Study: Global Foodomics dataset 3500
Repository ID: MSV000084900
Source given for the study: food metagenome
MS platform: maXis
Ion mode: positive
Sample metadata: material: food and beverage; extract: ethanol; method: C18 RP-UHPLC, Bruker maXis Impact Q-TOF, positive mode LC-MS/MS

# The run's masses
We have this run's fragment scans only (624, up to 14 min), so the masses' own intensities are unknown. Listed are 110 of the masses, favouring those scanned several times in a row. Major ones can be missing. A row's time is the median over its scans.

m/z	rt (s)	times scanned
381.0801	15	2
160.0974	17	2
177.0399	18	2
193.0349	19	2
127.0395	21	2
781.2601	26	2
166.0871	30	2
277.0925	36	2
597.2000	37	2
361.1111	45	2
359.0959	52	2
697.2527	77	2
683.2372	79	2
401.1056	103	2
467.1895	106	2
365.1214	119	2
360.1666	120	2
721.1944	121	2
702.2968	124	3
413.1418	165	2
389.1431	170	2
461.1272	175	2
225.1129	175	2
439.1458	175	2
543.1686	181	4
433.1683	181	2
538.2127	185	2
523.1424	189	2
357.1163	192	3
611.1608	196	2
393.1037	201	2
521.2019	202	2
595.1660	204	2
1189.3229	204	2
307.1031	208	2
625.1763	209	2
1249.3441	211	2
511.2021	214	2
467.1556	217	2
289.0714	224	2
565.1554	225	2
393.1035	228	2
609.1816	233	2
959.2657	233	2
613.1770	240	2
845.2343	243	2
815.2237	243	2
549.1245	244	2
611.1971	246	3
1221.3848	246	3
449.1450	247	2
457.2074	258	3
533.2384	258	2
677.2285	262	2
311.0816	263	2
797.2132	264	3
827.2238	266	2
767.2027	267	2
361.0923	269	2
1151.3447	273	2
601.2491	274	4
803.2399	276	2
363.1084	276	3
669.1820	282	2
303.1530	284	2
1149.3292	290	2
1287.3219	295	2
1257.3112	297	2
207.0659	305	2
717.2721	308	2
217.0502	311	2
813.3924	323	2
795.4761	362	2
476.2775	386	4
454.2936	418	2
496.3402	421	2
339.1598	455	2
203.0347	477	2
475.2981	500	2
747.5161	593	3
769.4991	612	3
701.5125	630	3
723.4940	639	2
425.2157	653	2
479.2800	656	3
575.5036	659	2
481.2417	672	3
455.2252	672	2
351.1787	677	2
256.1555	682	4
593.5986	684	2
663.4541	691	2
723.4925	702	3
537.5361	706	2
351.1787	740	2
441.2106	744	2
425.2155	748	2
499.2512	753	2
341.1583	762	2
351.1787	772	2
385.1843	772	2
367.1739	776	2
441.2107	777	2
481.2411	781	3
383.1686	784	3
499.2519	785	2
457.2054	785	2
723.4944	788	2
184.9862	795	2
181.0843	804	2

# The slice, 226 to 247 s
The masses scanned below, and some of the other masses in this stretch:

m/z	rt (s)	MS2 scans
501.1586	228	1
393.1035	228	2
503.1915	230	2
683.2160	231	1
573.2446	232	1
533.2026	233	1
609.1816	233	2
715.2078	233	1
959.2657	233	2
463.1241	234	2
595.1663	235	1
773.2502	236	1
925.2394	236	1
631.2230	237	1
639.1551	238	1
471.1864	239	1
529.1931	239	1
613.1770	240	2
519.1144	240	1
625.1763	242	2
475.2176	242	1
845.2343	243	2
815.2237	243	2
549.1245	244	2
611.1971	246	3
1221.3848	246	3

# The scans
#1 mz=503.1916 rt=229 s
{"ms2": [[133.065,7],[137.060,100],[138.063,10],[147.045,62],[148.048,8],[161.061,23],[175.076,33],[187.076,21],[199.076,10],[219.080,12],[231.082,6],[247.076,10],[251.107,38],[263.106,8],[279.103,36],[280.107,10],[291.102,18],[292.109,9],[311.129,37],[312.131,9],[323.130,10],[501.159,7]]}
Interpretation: Ion formula C26H31O10+; adduct and structure open.
Peak formulas, by exact mass:
323.130 C20H19O4+
311.129 C19H19O4+
291.102 C19H15O3+
279.103 C18H15O3+
263.106 C18H15O2+
251.107 C17H15O2+
247.076 C17H11O2+
231.082 C17H11O+
219.080 C16H11O+
199.076 C13H11O2+
187.076 C12H11O2+
175.076 C11H11O2+
161.061 C10H9O2+
147.045 C9H7O2+
137.060 C8H9O2+
133.065 C9H9O+

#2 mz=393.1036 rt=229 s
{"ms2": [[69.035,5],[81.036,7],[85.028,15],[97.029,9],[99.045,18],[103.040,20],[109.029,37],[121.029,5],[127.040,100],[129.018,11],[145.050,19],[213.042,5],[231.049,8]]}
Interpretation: Ion formula C15H21O12+; adduct and structure open.
Peak formulas, by exact mass:
231.049 C9H11O7+
145.050 C6H9O4+
129.018 C5H5O4+
127.040 C6H7O3+
121.029 C7H5O2+
109.029 C6H5O2+
103.040 C4H7O3+
99.045 C5H7O2+
97.029 C5H5O2+
85.028 C4H5O2+
69.035 C4H5O+

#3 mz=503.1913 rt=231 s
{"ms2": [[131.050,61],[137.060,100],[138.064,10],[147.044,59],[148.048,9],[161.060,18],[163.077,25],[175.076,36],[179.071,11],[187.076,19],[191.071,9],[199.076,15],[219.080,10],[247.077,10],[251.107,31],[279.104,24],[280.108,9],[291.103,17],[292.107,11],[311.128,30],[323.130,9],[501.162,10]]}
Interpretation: Ion formula C26H31O10+; adduct and structure open.
Peak formulas, by exact mass:
323.130 C20H19O4+
311.128 C19H19O4+
291.103 C19H15O3+
279.104 C18H15O3+
251.107 C17H15O2+
247.077 C17H11O2+
219.080 C16H11O+
199.076 C13H11O2+
191.071 C11H11O3+
187.076 C12H11O2+
179.071 C10H11O3+
175.076 C11H11O2+
163.077 C10H11O2+
161.060 C10H9O2+
147.044 C9H7O2+
137.060 C8H9O2+
131.050 C9H7O+

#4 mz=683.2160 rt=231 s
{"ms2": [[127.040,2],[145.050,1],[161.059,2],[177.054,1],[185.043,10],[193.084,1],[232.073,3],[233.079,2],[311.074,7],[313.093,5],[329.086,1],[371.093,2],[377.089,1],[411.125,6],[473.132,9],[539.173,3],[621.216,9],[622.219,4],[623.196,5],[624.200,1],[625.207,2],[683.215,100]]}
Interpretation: Tentative composition C29H40NaO17+.
Peak formulas, by exact mass:
683.215 C29H40NaO17+ (precursor)
623.196 C27H36NaO15+ (C2H4O2 lost)
621.216 C28H38NaO14+ (CH2O3 lost)
539.173 C23H32NaO13+
411.125 C17H24NaO10+
377.089 C18H17O9+
311.074 C12H16NaO8+
233.079 C11H14NaO4+
193.084 C9H14NaO3+
185.043 C6H10NaO5+
177.054 C10H9O3+
161.059 C10H9O2+
145.050 C6H9O4+
127.040 C6H7O3+

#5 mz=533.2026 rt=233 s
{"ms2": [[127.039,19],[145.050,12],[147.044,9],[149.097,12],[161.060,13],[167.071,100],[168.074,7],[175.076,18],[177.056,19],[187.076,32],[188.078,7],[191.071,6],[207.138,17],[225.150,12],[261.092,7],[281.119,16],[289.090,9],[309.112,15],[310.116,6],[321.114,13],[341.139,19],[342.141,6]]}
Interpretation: Tentative composition C27H33O11+.
Peak formulas, by exact mass:
341.139 C20H21O5+
321.114 C20H17O4+
309.112 C19H17O4+
289.090 C19H13O3+
281.119 C18H17O3+
261.092 C18H13O2+
225.150 C13H21O3+
207.138 C13H19O2+
191.071 C11H11O3+
187.076 C12H11O2+
177.056 C10H9O3+
175.076 C11H11O2+
167.071 C9H11O3+
161.060 C10H9O2+
149.097 C10H13O+
147.044 C9H7O2+
145.050 C6H9O4+
127.039 C6H7O3+

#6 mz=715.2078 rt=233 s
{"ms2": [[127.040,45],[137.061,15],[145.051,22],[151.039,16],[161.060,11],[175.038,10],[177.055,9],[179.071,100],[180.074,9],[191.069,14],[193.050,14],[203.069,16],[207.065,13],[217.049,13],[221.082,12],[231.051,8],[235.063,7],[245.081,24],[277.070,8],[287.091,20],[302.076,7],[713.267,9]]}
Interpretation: Tentative composition C31H39O19+.
Peak formulas, by exact mass:
287.091 C16H15O5+
277.070 C14H13O6+
245.081 C14H13O4+
231.051 C9H11O7+
221.082 C12H13O4+
217.049 C12H9O4+
207.065 C11H11O4+
193.050 C10H9O4+
179.071 C10H11O3+
177.055 C10H9O3+
175.038 C10H7O3+
161.060 C10H9O2+
151.039 C8H7O3+
145.051 C6H9O4+
137.061 C8H9O2+
127.040 C6H7O3+

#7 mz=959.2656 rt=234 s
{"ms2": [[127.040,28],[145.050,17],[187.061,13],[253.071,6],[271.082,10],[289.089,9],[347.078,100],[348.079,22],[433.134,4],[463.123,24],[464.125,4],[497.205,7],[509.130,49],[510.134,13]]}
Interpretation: Tentative composition C41H51O26+.
Peak formulas, by exact mass:
509.130 C23H25O13+
497.205 C24H33O11+
433.134 C18H25O12+
347.078 C17H15O8+
289.089 C19H13O3+
271.082 C12H15O7+
253.071 C12H13O6+
187.061 C8H11O5+
145.050 C6H9O4+
127.040 C6H7O3+

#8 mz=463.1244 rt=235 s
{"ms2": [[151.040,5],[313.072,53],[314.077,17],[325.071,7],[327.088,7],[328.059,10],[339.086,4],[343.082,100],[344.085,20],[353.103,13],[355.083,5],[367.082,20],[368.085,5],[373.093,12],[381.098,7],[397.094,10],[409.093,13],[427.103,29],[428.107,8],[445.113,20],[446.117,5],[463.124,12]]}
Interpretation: Ion formula C22H23O11+; adduct and structure open.
Peak formulas, by exact mass:
463.124 C22H23O11+ (precursor)
445.113 C22H21O10+ (H2O lost)
427.103 C22H19O9+ (2 H2O lost)
409.093 C22H17O8+ (3 H2O lost)
397.094 C21H17O8+
381.098 C21H17O7+
373.093 C19H17O8+ (C3H6O3 lost)
367.082 C20H15O7+
355.083 C19H15O7+
353.103 C20H17O6+
343.082 C18H15O7+
339.086 C19H15O6+
327.088 C18H15O6+
325.071 C18H13O6+
313.072 C17H13O6+
151.040 C8H7O3+

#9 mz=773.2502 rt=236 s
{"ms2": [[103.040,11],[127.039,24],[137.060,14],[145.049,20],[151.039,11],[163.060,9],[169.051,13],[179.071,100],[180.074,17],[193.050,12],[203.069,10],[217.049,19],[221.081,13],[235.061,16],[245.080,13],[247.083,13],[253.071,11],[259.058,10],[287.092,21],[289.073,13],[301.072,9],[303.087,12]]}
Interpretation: Tentative composition C34H45O20+.
Peak formulas, by exact mass:
303.087 C16H15O6+
301.072 C16H13O6+
289.073 C15H13O6+
287.092 C16H15O5+
253.071 C12H13O6+
247.083 C10H15O7+
235.061 C12H11O5+
221.081 C12H13O4+
217.049 C12H9O4+
193.050 C10H9O4+
179.071 C10H11O3+
169.051 C8H9O4+
163.060 C6H11O5+
151.039 C8H7O3+
145.049 C6H9O4+
137.060 C8H9O2+
127.039 C6H7O3+
103.040 C4H7O3+

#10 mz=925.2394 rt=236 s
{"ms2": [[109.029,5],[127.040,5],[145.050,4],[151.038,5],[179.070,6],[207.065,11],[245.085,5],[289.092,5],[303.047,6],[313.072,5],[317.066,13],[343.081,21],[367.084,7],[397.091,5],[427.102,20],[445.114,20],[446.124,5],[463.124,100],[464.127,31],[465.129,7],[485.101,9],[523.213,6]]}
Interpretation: Tentative composition C42H46NaO22+.
Peak formulas, by exact mass:
179.070 C10H11O3+
151.038 C6H8NaO3+
145.050 C6H9O4+
127.040 C6H7O3+
109.029 C6H5O2+

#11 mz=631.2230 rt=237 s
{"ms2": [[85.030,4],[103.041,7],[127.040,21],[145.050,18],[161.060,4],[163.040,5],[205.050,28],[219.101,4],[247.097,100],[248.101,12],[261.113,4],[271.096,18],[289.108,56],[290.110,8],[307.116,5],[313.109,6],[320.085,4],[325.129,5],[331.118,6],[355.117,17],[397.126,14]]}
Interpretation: Tentative composition C28H39O16+.
Peak formulas, by exact mass:
331.118 C18H19O6+
325.129 C16H21O7+
313.109 C18H17O5+
307.116 C16H19O6+
289.108 C16H17O5+
271.096 C16H15O4+
261.113 C15H17O4+
247.097 C14H15O4+
219.101 C13H15O3+
205.050 C11H9O4+
163.040 C9H7O3+
161.060 C10H9O2+
145.050 C6H9O4+
127.040 C6H7O3+
85.030 C4H5O2+

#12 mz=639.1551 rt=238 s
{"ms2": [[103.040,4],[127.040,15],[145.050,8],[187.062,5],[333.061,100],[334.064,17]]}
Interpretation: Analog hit: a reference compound | CC(O)(CC(=O)O)CC(=O)OCC1OC(Oc2c(-c3ccc(O)cc3)oc3cc(O)cc(O)c3c2=O)C(O)C(O)C1O | [M+H]+ | delta +46.0055 | +CH2O2. Ion C28H31O17+, neutral C28H30O17. The scaffold is a hypothesis.
Peak formulas, by exact mass:
333.061 C16H13O8+
145.050 C6H9O4+
127.040 C6H7O3+
103.040 C4H7O3+

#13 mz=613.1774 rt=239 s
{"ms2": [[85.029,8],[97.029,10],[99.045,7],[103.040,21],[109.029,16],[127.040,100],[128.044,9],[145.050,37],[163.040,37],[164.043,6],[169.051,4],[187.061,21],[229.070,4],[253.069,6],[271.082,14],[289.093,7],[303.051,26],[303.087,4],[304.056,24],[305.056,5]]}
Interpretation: Ion formula C27H33O16+; adduct and structure open.
Peak formulas, by exact mass:
303.087 C16H15O6+
303.051 C15H11O7+
289.093 C12H17O8+
271.082 C12H15O7+
229.070 C10H13O6+
187.061 C8H11O5+
169.051 C8H9O4+
163.040 C9H7O3+
145.050 C6H9O4+
127.040 C6H7O3+
109.029 C6H5O2+
103.040 C4H7O3+
99.045 C5H7O2+
97.029 C5H5O2+
85.029 C4H5O2+

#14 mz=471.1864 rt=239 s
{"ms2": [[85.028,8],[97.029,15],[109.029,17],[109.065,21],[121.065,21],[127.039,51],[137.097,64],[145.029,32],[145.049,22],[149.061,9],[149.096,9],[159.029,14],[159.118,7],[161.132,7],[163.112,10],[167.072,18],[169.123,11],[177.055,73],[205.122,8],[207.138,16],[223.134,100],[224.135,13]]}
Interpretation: Tentative composition C22H31O11+.
Peak formulas, by exact mass:
223.134 C13H19O3+
207.138 C13H19O2+
205.122 C13H17O2+
177.055 C10H9O3+
169.123 C10H17O2+
167.072 C9H11O3+
163.112 C11H15O+
161.132 C12H17+
159.118 C12H15+
159.029 C6H7O5+
149.096 C10H13O+
149.061 C9H9O2+
145.049 C6H9O4+
145.029 C9H5O2+
137.097 C9H13O+
127.039 C6H7O3+
121.065 C8H9O+
109.065 C7H9O+
109.029 C6H5O2+
97.029 C5H5O2+
85.028 C4H5O2+

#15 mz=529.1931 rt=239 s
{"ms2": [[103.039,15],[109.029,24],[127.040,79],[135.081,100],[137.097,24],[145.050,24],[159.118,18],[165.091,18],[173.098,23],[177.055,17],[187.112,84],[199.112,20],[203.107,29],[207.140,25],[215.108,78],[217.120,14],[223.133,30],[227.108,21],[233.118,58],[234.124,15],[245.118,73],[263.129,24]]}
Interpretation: Ion C24H33O13+, likely [M+H]+ of C24H32O13; structure open.
Peak formulas, by exact mass:
263.129 C15H19O4+
245.118 C15H17O3+
233.118 C14H17O3+
227.108 C15H15O2+
223.133 C13H19O3+
215.108 C14H15O2+
207.140 C13H19O2+
203.107 C13H15O2+
199.112 C14H15O+
187.112 C13H15O+
177.055 C10H9O3+
173.098 C12H13O+
165.091 C10H13O2+
159.118 C12H15+
145.050 C6H9O4+
137.097 C9H13O+
135.081 C9H11O+
127.040 C6H7O3+
109.029 C6H5O2+
103.039 C4H7O3+
Structure candidates for C24H32O13 [M+H]+, most likely first:
CC(C=CC1(O)C(C)=CC(=O)CC1(C)COC1OC(COC(=O)CC(=O)O)C(O)C(O)C1O)=CC(=O)O (in silico) 0.13
not listed 0.87

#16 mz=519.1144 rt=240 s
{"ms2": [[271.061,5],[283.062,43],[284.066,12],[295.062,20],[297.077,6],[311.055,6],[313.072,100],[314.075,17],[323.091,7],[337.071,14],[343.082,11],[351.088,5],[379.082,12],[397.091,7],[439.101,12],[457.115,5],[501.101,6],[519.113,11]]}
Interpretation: Ion C24H23O13+, likely [M+H]+ of C24H22O13; structure open.
Peak formulas, by exact mass:
519.113 C24H23O13+ (precursor)
501.101 C24H21O12+ (H2O lost)
457.115 C23H21O10+ (CH2O3 lost)
439.101 C23H19O9+ (CH4O4 lost)
397.091 C21H17O8+
379.082 C21H15O7+
351.088 C20H15O6+
343.082 C18H15O7+
337.071 C19H13O6+
323.091 C19H15O5+
313.072 C17H13O6+
311.055 C17H11O6+
297.077 C17H13O5+
295.062 C17H11O5+
283.062 C16H11O5+
271.061 C15H11O5+

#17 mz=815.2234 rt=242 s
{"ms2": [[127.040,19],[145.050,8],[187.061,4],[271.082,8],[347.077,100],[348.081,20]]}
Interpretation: Ion formula C35H43O22+; adduct and structure open.
Peak formulas, by exact mass:
347.077 C17H15O8+
271.082 C12H15O7+
187.061 C8H11O5+
145.050 C6H9O4+
127.040 C6H7O3+

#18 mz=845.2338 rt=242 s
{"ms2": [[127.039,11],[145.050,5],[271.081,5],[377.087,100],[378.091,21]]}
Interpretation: Ion formula C36H45O23+; adduct and structure open.
Peak formulas, by exact mass:
377.087 C18H17O9+
271.081 C12H15O7+
145.050 C6H9O4+
127.039 C6H7O3+

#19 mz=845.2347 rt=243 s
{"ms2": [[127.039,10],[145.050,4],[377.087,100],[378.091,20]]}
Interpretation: Ion formula C36H45O23+; adduct and structure open.
Peak formulas, by exact mass:
377.087 C18H17O9+
145.050 C6H9O4+
127.039 C6H7O3+

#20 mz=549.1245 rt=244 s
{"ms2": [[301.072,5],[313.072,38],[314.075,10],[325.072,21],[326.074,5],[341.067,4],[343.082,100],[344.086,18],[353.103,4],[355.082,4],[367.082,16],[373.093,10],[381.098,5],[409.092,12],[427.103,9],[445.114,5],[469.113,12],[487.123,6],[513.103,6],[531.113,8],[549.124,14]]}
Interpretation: Ion C25H25O14+, likely [M+H]+ of C25H24O14; structure open. Likely class: Flavonoids.
Peak formulas, by exact mass:
549.124 C25H25O14+ (precursor)
531.113 C25H23O13+ (H2O lost)
513.103 C25H21O12+ (2 H2O lost)
487.123 C24H23O11+ (CH2O3 lost)
469.113 C24H21O10+ (CH4O4 lost)
445.114 C22H21O10+
427.103 C22H19O9+
409.092 C22H17O8+
381.098 C21H17O7+
373.093 C19H17O8+
367.082 C20H15O7+
355.082 C19H15O7+
353.103 C20H17O6+
343.082 C18H15O7+
341.067 C18H13O7+
325.072 C18H13O6+
313.072 C17H13O6+
301.072 C16H13O6+

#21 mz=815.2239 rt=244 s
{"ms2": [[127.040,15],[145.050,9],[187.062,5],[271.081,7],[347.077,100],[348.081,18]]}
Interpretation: Ion formula C35H43O22+; adduct and structure open.
Peak formulas, by exact mass:
347.077 C17H15O8+
271.081 C12H15O7+
187.062 C8H11O5+
145.050 C6H9O4+
127.040 C6H7O3+

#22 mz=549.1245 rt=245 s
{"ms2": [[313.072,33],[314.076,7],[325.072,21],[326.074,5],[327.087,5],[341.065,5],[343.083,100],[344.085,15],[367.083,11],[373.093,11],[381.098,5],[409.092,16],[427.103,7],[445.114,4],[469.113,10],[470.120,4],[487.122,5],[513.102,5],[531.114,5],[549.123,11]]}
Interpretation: Ion C25H25O14+, likely [M+H]+ of C25H24O14; structure open.
Peak formulas, by exact mass:
549.123 C25H25O14+ (precursor)
531.114 C25H23O13+ (H2O lost)
513.102 C25H21O12+ (2 H2O lost)
487.122 C24H23O11+ (CH2O3 lost)
469.113 C24H21O10+ (CH4O4 lost)
445.114 C22H21O10+
427.103 C22H19O9+
409.092 C22H17O8+
381.098 C21H17O7+
373.093 C19H17O8+
367.083 C20H15O7+
343.083 C18H15O7+
341.065 C18H13O7+
327.087 C18H15O6+
325.072 C18H13O6+
313.072 C17H13O6+

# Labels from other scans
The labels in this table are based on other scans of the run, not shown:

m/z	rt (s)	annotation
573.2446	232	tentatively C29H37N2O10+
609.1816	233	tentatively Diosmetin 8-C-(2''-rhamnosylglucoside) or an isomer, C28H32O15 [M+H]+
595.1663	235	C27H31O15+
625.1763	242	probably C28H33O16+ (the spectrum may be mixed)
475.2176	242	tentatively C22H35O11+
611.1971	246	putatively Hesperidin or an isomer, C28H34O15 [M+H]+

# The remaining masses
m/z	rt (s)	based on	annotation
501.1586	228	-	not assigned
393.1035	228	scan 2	C15H21O12+
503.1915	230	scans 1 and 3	C26H31O10+
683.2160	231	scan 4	tentatively C29H40NaO17+
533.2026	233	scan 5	tentatively C27H33O11+
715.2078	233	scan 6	tentatively C31H39O19+
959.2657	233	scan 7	tentatively C41H51O26+
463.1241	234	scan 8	C22H23O11+
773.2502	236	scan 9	tentatively C34H45O20+
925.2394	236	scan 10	tentatively C42H46NaO22+
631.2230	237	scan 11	tentatively C28H39O16+
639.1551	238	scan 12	probably C28H30O17 [M+H]+
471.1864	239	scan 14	tentatively C22H31O11+
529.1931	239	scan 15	probably C24H32O13 [M+H]+
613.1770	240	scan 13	C27H33O16+
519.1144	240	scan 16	probably C24H22O13 [M+H]+
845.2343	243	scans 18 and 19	C36H45O23+
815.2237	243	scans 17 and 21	C35H43O22+
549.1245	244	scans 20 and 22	probably C25H24O14 [M+H]+
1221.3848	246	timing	probably [2M+H]+ of the molecule that gives 611.1971 (putatively Hesperidin or an isomer)

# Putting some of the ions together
- At 246 s, 2 masses probably come from one molecule, putatively Hesperidin or an isomer (C28H34O15): 611.1971 [M+H]+ and 1221.3848 [2M+H]+.